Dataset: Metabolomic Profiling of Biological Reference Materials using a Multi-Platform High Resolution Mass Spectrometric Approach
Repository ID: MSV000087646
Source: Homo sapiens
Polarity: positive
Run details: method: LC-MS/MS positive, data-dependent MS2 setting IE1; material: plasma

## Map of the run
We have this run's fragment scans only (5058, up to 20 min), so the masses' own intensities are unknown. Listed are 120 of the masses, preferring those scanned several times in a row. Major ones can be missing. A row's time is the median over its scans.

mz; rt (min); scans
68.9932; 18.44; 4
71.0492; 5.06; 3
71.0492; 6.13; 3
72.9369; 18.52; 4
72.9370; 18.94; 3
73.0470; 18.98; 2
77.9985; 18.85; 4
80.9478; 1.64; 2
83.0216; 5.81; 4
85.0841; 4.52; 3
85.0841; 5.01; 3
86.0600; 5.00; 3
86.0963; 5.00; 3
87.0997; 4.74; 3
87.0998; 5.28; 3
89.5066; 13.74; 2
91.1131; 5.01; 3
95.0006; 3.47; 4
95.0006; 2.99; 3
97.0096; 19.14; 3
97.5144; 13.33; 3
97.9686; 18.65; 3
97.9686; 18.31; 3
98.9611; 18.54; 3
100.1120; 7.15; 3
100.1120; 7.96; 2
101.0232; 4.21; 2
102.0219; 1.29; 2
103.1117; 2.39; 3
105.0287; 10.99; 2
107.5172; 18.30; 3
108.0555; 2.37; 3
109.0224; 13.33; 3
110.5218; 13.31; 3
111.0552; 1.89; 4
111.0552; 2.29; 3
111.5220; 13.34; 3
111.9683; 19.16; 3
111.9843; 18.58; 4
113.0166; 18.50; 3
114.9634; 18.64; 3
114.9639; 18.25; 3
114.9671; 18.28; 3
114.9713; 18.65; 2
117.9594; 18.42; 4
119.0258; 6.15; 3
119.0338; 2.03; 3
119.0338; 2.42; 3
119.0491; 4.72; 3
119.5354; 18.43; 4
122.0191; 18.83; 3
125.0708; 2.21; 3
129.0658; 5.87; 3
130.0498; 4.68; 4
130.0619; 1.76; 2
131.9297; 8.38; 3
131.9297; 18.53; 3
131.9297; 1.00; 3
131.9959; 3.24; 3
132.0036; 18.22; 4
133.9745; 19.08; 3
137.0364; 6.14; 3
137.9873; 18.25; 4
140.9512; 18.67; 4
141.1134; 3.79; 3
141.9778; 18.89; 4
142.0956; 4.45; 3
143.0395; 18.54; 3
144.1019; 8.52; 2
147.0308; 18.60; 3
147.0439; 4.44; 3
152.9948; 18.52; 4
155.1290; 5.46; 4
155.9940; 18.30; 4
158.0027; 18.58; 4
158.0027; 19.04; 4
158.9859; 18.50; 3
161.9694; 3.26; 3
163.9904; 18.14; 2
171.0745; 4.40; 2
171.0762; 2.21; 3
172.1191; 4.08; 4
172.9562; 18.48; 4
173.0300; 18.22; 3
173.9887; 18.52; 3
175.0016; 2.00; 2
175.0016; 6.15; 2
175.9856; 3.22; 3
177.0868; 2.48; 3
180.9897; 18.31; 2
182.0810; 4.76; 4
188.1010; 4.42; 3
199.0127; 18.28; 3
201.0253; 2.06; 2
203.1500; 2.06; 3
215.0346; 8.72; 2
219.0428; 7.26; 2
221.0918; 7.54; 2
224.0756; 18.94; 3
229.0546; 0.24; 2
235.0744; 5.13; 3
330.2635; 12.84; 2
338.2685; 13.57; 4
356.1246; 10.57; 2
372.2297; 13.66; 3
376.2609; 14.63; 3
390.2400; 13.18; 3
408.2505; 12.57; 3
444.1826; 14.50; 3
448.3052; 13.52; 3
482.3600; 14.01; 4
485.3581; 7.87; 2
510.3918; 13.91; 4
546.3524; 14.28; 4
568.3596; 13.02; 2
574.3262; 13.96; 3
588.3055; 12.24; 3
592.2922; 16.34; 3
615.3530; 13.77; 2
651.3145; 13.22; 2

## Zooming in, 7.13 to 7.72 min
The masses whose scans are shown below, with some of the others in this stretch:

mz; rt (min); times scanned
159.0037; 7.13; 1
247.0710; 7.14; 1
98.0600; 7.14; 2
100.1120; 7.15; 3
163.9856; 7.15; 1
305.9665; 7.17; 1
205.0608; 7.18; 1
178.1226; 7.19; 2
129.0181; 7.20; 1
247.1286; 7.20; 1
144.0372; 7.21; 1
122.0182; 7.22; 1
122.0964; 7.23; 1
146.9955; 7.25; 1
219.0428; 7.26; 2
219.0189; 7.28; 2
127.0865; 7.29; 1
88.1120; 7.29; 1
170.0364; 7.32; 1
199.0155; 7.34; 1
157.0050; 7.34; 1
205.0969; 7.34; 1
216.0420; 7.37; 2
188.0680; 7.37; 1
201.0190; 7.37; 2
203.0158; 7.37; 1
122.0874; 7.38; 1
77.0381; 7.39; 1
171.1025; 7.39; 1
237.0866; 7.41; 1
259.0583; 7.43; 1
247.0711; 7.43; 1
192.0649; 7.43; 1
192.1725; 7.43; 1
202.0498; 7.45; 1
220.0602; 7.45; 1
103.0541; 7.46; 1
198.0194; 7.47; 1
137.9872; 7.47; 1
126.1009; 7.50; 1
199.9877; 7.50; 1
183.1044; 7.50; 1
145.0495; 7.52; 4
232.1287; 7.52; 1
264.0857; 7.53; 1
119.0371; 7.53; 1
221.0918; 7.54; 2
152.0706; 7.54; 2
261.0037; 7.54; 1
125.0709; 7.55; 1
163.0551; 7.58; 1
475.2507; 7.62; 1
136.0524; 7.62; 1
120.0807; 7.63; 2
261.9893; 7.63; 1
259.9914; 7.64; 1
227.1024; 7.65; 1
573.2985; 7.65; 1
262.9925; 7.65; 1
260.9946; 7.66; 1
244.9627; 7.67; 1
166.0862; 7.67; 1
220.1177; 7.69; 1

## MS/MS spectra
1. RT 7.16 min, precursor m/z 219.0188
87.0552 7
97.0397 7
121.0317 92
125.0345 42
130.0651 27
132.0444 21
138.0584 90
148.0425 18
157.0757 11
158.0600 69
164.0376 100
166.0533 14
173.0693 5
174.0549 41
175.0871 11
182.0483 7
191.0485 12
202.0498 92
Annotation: By mass alone: 125.0345 C5H5N2O2+, 97.0397 C4H5N2O+, 87.0552 C3H7N2O+. No formula scored well. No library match.

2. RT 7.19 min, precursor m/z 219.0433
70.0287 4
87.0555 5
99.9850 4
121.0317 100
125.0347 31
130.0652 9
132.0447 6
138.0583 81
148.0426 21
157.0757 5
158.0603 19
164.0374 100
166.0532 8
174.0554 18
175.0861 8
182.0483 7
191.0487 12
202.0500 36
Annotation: Tentative composition C7H11N2O4S+. This ion alone may not settle the call. Confidence 0.59.
Peak formulas, by exact mass: 87.0555 = C3H7N2O+; 99.9850 = C3H2NOS+; 121.0317 = C4H9O2S+ (loss of C3H2N2O2); 125.0347 = C5H5N2O2+ (loss of C2H6O2S); 148.0426 = C5H10NO2S+ (loss of C2HNO2); 164.0374 = C5H10NO3S+ (loss of C2HNO); 191.0487 = C6H11N2O3S+ (loss of CO)

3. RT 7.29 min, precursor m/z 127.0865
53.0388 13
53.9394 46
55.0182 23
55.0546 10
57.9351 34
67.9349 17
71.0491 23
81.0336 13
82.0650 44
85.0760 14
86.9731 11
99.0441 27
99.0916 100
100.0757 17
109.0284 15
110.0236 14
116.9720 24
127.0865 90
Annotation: Composition C6H11N2O+; not identified further. Confidence 0.97.
Peak formulas, by exact mass: 53.0388 = C4H5+ (loss of C2H6N2O); 55.0182 = C3H3O+ (loss of C3H8N2); 55.0546 = C4H7+ (loss of C2H4N2O); 71.0491 = C4H7O+ (loss of C2H4N2); 81.0336 = C5H5O+ (loss of CH6N2); 82.0650 = C5H8N+ (loss of CH3NO); 85.0760 = C4H9N2+ (loss of C2H2O); 99.0916 = C5H11N2+ (loss of CO); 100.0757 = C5H10NO+ (loss of HCN); 127.0865 = C6H11N2O+ (precursor)

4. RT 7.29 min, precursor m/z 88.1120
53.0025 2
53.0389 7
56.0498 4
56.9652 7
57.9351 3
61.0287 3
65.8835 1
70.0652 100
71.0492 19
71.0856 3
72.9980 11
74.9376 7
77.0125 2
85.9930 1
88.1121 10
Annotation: Composition C5H14N+; not identified further.

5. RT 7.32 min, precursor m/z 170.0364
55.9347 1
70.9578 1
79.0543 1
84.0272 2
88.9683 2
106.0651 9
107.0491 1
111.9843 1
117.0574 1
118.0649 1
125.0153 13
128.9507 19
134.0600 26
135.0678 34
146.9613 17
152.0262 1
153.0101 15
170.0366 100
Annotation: Composition C8H9ClNO+; not identified further. Possibly formed in the source. Confidence 1.00.
Peak formulas, by exact mass: 106.0651 = C7H8N+ (loss of CHClO); 125.0153 = C7H6Cl+ (loss of CH3NO); 134.0600 = C8H8NO+ (loss of HCl); 135.0678 = C8H9NO+•; 153.0101 = C8H6ClO+ (loss of NH3); 170.0366 = C8H9ClNO+ (precursor)

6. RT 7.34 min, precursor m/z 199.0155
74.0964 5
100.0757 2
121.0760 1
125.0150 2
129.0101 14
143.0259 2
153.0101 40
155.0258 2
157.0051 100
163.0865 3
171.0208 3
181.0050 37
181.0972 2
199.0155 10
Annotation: Composition C9H8ClO3+; not identified further. Confidence 1.00.
Peak formulas, by exact mass: 129.0101 = C6H6ClO+ (loss of C3H2O2); 153.0101 = C8H6ClO+ (loss of CH2O2); 157.0051 = C7H6ClO2+ (loss of C2H2O); 181.0050 = C9H6ClO2+ (loss of H2O); 199.0155 = C9H8ClO3+ (precursor)

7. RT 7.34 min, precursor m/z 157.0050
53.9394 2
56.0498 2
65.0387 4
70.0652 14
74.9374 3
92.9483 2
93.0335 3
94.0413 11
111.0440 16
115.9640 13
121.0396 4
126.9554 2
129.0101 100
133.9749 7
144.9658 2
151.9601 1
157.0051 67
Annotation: Mass differences fit CO to 129.0101. No formula scored well. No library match.

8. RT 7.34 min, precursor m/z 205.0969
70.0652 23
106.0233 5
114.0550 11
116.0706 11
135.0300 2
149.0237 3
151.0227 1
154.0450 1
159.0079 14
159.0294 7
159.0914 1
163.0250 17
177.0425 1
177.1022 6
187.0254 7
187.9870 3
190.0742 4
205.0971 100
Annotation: Likely formula C11H12N2O2 ([M+H]+, ion C11H13N2O2+).

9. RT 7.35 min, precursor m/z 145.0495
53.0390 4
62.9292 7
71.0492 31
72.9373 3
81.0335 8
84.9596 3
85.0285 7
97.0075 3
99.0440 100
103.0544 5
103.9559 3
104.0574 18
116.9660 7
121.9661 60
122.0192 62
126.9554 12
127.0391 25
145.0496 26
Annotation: Composition C6H9O4+; not identified further. Confidence 0.99.
Peak formulas, by exact mass: 53.0390 = C4H5+ (loss of C2H4O4); 71.0492 = C4H7O+ (loss of C2H2O3); 81.0335 = C5H5O+ (loss of CH2O2 + H2O); 85.0285 = C4H5O2+ (loss of C2H4O2); 99.0440 = C5H7O2+ (loss of CH2O2); 127.0391 = C6H7O3+ (loss of H2O); 145.0496 = C6H9O4+ (precursor)

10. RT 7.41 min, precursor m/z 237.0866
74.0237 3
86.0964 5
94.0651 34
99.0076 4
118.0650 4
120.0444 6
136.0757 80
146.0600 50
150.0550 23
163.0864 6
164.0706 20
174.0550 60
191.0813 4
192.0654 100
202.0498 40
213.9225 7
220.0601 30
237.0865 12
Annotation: Level 2: Formylkynurenine | C11H12N2O4 | [M+H]+ | NC(CC(=O)c1ccccc1NC=O)C(=O)O. Belongs to Organic oxygen compounds > Organooxygen compounds.
Peak formulas, by exact mass: 74.0237 = C2H4NO2+; 94.0651 = C6H8N+; 99.0076 = C4H3O3+; 118.0650 = C8H8N+; 120.0444 = C7H6NO+ from *c1ccccc1NC=O; 136.0757 = C8H10NO+; 146.0600 = C9H8NO+ (loss of C2H5NO3); 150.0550 = C8H8NO2+ from *C(=O)c1ccccc1NC=O; 163.0864 = C9H11N2O+ (loss of C2H2O3); 164.0706 = C9H10NO2+ from *CC(=O)c1ccccc1NC=O; 174.0550 = C10H8NO2+ (loss of CH5NO2); 191.0813 = C10H11N2O2+ (loss of CH2O2); 192.0654 = C10H10NO3+ (loss of CH3NO); 202.0498 = C11H8NO3+ (loss of H2O + NH3); 220.0601 = C11H10NO4+ (loss of NH3); 237.0865 = C11H13N2O4+ (precursor)

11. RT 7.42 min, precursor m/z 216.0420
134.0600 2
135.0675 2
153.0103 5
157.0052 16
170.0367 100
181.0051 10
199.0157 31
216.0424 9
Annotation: Putatively 3-Chlorotyrosine (C9H10ClNO3, [M+H]+): c1cc(O)c(Cl)cc1CC(N)C(=O)O. (Organic acids and derivatives > Carboxylic acids and derivatives).
Peak formulas, by exact mass: 134.0600 = C8H8NO+ (loss of CH3ClO2); 153.0103 = C8H6ClO+ (loss of CH5NO2); 157.0052 = C7H6ClO2+ (loss of C2H5NO); 170.0367 = C8H9ClNO+ (loss of CH2O2); 181.0051 = C9H6ClO2+ (loss of H2O + NH3); 199.0157 = C9H8ClO3+ (loss of NH3); 216.0424 = C9H11ClNO3+ (precursor)

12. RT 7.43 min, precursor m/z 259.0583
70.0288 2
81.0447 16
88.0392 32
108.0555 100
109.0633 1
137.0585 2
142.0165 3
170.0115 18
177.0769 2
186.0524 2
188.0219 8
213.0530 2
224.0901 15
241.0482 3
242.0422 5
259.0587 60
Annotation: By mass alone: 108.0555 C5H6N3+, 88.0392 C3H6NO2+, 81.0447 C4H5N2+. Ranked ion formulas (unconfirmed): C9H12ClN4O3+ 0.09. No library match.

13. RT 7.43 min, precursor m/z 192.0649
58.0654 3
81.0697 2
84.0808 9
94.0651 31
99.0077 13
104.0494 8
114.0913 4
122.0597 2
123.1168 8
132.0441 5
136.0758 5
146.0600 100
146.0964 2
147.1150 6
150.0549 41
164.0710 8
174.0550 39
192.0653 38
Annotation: Composition C10H10NO3+; not identified further. Confidence 1.00.
Peak formulas, by exact mass: 94.0651 = C6H8N+ (loss of C4H2O3); 99.0077 = C4H3O3+ (loss of C6H7N); 104.0494 = C7H6N+ (loss of C3H4O3); 132.0441 = C8H6NO+ (loss of C2H4O2); 136.0758 = C8H10NO+ (loss of C2O2); 146.0600 = C9H8NO+ (loss of CH2O2); 150.0549 = C8H8NO2+ (loss of C2H2O); 164.0710 = C9H10NO2+ (loss of CO); 174.0550 = C10H8NO2+ (loss of H2O); 192.0653 = C10H10NO3+ (precursor)

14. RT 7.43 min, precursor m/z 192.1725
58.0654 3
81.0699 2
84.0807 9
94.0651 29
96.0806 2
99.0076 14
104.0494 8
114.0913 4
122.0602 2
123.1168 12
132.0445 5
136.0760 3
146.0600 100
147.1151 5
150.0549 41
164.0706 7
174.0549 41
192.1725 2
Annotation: By mass alone: 84.0807 C5H10N+. No formula scored well. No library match.

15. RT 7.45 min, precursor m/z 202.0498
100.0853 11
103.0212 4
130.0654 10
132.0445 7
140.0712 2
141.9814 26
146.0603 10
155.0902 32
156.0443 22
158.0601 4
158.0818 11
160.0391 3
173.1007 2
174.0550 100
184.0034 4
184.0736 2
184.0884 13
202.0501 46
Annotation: Composition C11H8NO3+; not identified further. Possibly formed in the source. Confidence 1.00.
Peak formulas, by exact mass: 130.0654 = C9H8N+ (loss of C2O3); 132.0445 = C8H6NO+ (loss of C3H2O2); 146.0603 = C9H8NO+ (loss of C2O2); 156.0443 = C10H6NO+ (loss of CH2O2); 174.0550 = C10H8NO2+ (loss of CO); 202.0501 = C11H8NO3+ (precursor)

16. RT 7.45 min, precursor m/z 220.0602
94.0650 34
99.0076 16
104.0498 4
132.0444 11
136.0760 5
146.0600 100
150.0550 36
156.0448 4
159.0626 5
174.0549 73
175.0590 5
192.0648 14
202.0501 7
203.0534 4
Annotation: Appears at about the same time as scan 10, and together they fit one molecule, C11H12N2O4, as [M+H]+ there and [M+H-NH3]+ here. The ion is then C11H10NO4+.
Peak formulas, by exact mass: 99.0076 = C4H3O3+; 104.0498 = C7H6N+; 132.0444 = C8H6NO+ (loss of C3H4O3); 136.0760 = C8H10NO+ (loss of C3O3); 146.0600 = C9H8NO+ (loss of C2H2O3); 150.0550 = C8H8NO2+ (loss of C3H2O2); 174.0549 = C10H8NO2+ (loss of CH2O2); 192.0648 = C10H10NO3+ (loss of CO); 202.0501 = C11H8NO3+ (loss of H2O)

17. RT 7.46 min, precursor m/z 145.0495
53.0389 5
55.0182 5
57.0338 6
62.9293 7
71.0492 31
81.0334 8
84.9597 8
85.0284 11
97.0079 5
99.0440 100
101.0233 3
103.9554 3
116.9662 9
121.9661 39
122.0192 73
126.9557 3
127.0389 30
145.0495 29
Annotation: Composition C6H9O4+; not identified further. Confidence 1.00.
Peak formulas, by exact mass: 53.0389 = C4H5+ (loss of C2H4O4); 55.0182 = C3H3O+ (loss of C3H6O3); 57.0338 = C3H5O+ (loss of C3H4O3); 71.0492 = C4H7O+ (loss of C2H2O3); 81.0334 = C5H5O+ (loss of CH2O2 + H2O); 85.0284 = C4H5O2+ (loss of C2H4O2); 99.0440 = C5H7O2+ (loss of CH2O2); 127.0389 = C6H7O3+ (loss of H2O); 145.0495 = C6H9O4+ (precursor)

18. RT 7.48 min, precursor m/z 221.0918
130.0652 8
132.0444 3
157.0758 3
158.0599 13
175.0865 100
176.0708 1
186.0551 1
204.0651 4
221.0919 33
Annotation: Likely formula C11H12N2O3 ([M+H]+, ion C11H13N2O3+). Confidence 0.97. Likely class: Indoles and derivatives.
Peak formulas, by exact mass: 130.0652 = C9H8N+ (loss of C2H5NO3); 158.0599 = C10H8NO+ (loss of CH5NO2); 175.0865 = C10H11N2O+ (loss of CH2O2); 221.0919 = C11H13N2O3+ (precursor)
Ranked candidates for C11H12N2O3 [M+H]+: Oxindolylalanine, NC(CC1C(=O)Nc2ccccc21)C(=O)O, p=59%; O=C(O)C1CC2c3ccccc3NOC2N1, p=4%; 2-(3-amino-2-oxo-3,4-dihydro-1H-quinolin-4-yl)acetic acid, NC1C(=O)Nc2ccccc2C1CC(=O)O, p=4%; O=C(O)C1CC2(O)c3ccccc3NC2N1, p=3%; something else, p=30%

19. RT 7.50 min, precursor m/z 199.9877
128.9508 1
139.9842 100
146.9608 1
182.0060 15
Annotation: Reads as inorganic or metal-containing ion. Confidence 0.80.

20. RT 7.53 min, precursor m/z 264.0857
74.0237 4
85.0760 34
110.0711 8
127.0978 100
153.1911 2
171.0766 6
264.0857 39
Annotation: By mass alone: 171.0766 C7H11N2O3+, 127.0978 C5H11N4+, 110.0711 C5H8N3+, 85.0760 C4H9N2+. No formula scored well. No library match.

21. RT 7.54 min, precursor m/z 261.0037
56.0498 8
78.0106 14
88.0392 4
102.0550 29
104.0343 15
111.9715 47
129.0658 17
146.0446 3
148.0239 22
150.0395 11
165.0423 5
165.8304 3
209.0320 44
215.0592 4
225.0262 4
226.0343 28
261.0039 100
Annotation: Tentative composition C10H7ClN2NaO3+. This ion alone may not settle the call. Confidence 0.84.
Peak formulas, by exact mass: 148.0239 = C5H5N2NaO2+•; 165.0423 = C9H6N2Na+ (loss of CHClO3); 209.0320 = C10H6N2NaO2+ (loss of HClO); 225.0262 = C10H6N2NaO3+ (loss of HCl); 226.0343 = C10H7N2NaO3+•; 261.0039 = C10H7ClN2NaO3+ (precursor)

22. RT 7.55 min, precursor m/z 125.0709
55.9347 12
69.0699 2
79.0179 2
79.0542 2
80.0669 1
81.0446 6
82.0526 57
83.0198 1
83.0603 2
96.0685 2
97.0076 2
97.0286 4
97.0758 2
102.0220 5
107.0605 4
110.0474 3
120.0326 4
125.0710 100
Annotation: Composition C6H9N2O+; not identified further. Confidence 0.95.
Peak formulas, by exact mass: 79.0179 = C5H3O+ (loss of CH6N2); 81.0446 = C4H5N2+ (loss of C2H4O); 83.0603 = C4H7N2+ (loss of C2H2O); 107.0605 = C6H7N2+ (loss of H2O); 125.0710 = C6H9N2O+ (precursor)

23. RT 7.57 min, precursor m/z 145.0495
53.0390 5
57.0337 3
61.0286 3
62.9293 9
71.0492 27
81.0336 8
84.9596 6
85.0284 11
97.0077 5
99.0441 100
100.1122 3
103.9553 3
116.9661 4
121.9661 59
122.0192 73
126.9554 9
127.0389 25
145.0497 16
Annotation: Composition C6H9O4+; not identified further. Confidence 0.99.
Peak formulas, by exact mass: 53.0390 = C4H5+ (loss of C2H4O4); 71.0492 = C4H7O+ (loss of C2H2O3); 81.0336 = C5H5O+ (loss of CH2O2 + H2O); 85.0284 = C4H5O2+ (loss of C2H4O2); 99.0441 = C5H7O2+ (loss of CH2O2); 127.0389 = C6H7O3+ (loss of H2O); 145.0497 = C6H9O4+ (precursor)

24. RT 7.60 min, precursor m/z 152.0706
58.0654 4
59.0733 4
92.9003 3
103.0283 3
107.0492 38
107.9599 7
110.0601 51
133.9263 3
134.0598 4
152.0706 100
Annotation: Composition C8H10NO2+; not identified further. Confidence 1.00.
Peak formulas, by exact mass: 107.0492 = C7H7O+ (loss of CH3NO); 110.0601 = C6H8NO+ (loss of C2H2O); 134.0598 = C8H8NO+ (loss of H2O); 152.0706 = C8H10NO2+ (precursor)

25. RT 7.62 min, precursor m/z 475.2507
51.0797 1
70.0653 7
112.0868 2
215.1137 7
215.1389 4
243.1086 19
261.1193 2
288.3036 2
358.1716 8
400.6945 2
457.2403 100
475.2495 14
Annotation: Mass differences fit H2O to 457.2403. By mass alone: 70.0653 C4H8N+. No formula scored well. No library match.

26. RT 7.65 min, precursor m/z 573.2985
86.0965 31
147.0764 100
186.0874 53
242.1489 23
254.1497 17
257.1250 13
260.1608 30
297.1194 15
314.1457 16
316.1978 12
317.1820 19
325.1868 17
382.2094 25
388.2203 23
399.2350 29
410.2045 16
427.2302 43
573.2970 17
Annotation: Tentatively CCC(C)C(NC(=O)CNC(=O)C(N)CCC(N)=O)C(=O)NC(C)C(=O)NCC(=O)NC(CCC(N)=O)C(=O)O or a related isomer (C23H40N8O9, [M+H]+). Confidence 0.51. Likely class: Polypeptides.
Peak formulas, by exact mass: 86.0965 = C5H12N+; 147.0764 = C5H11N2O3+; 186.0874 = C7H12N3O3+; 254.1497 = C12H20N3O3+; 297.1194 = C12H17N4O5+; 314.1457 = C12H20N5O5+; 316.1978 = C13H26N5O4+; 317.1820 = C13H25N4O5+; 325.1868 = C15H25N4O4+; 399.2350 = C17H31N6O5+; 427.2302 = C18H31N6O6+; 573.2970 = C23H41N8O9+ (precursor)

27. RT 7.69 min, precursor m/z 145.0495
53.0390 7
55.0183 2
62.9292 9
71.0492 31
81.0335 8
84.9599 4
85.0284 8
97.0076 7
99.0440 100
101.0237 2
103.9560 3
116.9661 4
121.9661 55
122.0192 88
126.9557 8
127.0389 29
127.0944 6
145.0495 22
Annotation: Composition C6H9O4+; not identified further. Confidence 1.00.
Peak formulas, by exact mass: 53.0390 = C4H5+ (loss of C2H4O4); 71.0492 = C4H7O+ (loss of C2H2O3); 81.0335 = C5H5O+ (loss of CH2O2 + H2O); 85.0284 = C4H5O2+ (loss of C2H4O2); 99.0440 = C5H7O2+ (loss of CH2O2); 127.0389 = C6H7O3+ (loss of H2O); 145.0495 = C6H9O4+ (precursor)

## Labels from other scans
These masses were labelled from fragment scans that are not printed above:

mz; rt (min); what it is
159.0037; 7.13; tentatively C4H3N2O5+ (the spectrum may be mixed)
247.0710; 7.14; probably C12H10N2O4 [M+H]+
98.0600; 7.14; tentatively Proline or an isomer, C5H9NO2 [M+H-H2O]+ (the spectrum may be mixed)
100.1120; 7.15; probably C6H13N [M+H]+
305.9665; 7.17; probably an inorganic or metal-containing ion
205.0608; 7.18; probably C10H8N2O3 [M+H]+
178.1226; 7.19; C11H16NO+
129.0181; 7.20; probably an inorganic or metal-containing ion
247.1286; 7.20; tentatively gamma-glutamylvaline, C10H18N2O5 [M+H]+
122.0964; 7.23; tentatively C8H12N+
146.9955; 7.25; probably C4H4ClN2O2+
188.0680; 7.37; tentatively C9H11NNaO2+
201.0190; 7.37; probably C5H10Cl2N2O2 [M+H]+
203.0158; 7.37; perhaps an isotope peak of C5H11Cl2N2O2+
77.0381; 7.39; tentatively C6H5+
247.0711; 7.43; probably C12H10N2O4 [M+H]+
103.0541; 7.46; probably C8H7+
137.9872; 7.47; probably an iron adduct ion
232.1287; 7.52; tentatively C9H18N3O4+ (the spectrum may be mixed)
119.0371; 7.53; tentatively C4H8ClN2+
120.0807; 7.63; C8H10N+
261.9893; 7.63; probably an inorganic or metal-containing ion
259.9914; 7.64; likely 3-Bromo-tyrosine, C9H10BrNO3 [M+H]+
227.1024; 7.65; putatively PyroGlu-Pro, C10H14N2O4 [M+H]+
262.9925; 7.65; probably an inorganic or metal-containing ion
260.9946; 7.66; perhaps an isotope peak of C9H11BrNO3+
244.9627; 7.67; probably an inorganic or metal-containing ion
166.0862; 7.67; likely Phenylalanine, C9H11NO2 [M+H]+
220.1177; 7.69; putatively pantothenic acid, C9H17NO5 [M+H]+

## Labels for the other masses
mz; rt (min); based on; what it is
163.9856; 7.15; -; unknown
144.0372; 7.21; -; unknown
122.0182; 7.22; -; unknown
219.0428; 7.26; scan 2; tentatively C7H11N2O4S+
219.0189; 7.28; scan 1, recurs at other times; unknown (perhaps background, or a peak's tail)
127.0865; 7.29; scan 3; C6H11N2O+
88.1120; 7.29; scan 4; probably C5H14N+
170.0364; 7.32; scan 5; C8H9ClNO+
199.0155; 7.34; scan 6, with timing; probably [M+H-NH3]+ of the molecule that gives 216.0420 (putatively 3-Chlorotyrosine)
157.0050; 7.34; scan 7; unknown
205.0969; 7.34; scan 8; probably C11H12N2O2 [M+H]+
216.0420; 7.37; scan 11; putatively 3-Chlorotyrosine, C9H10ClNO3 [M+H]+
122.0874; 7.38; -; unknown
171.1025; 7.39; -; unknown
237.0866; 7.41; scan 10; putatively Formylkynurenine, C11H12N2O4 [M+H]+
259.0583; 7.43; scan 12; unknown
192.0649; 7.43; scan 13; C10H10NO3+
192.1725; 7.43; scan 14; unknown
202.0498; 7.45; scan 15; C11H8NO3+
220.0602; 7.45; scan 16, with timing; probably [M+H-NH3]+ of the molecule that gives 237.0866 (putatively Formylkynurenine)
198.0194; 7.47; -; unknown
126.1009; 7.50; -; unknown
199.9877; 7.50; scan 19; probably an inorganic or metal-containing ion
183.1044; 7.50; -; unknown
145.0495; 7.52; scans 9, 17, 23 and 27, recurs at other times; C6H9O4+ (perhaps background, or a peak's tail)
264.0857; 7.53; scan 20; unknown
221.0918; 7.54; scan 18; probably C11H12N2O3 [M+H]+
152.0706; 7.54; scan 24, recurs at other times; C8H10NO2+ (perhaps background, or a peak's tail)
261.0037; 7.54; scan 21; tentatively C10H7ClN2NaO3+
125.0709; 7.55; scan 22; C6H9N2O+
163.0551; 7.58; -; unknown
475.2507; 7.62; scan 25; unknown
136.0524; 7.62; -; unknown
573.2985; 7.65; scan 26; tentatively CCC(C)C(NC(=O)CNC(=O)C(N)CCC(N)=O)C(=O)NC(C)C(=O)NCC(=O)NC(CCC(N)=O)C(=O)O or an isomer, C23H40N8O9 [M+H]+

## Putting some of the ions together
- At 7.37 min, 2 masses probably come from one molecule, putatively 3-Chlorotyrosine (C9H10ClNO3): 216.0420 [M+H]+ and 199.0155 [M+H-NH3]+.
- At 7.41 min, 2 masses probably come from one molecule, putatively Formylkynurenine (C11H12N2O4): 237.0866 [M+H]+ and 220.0602 [M+H-NH3]+.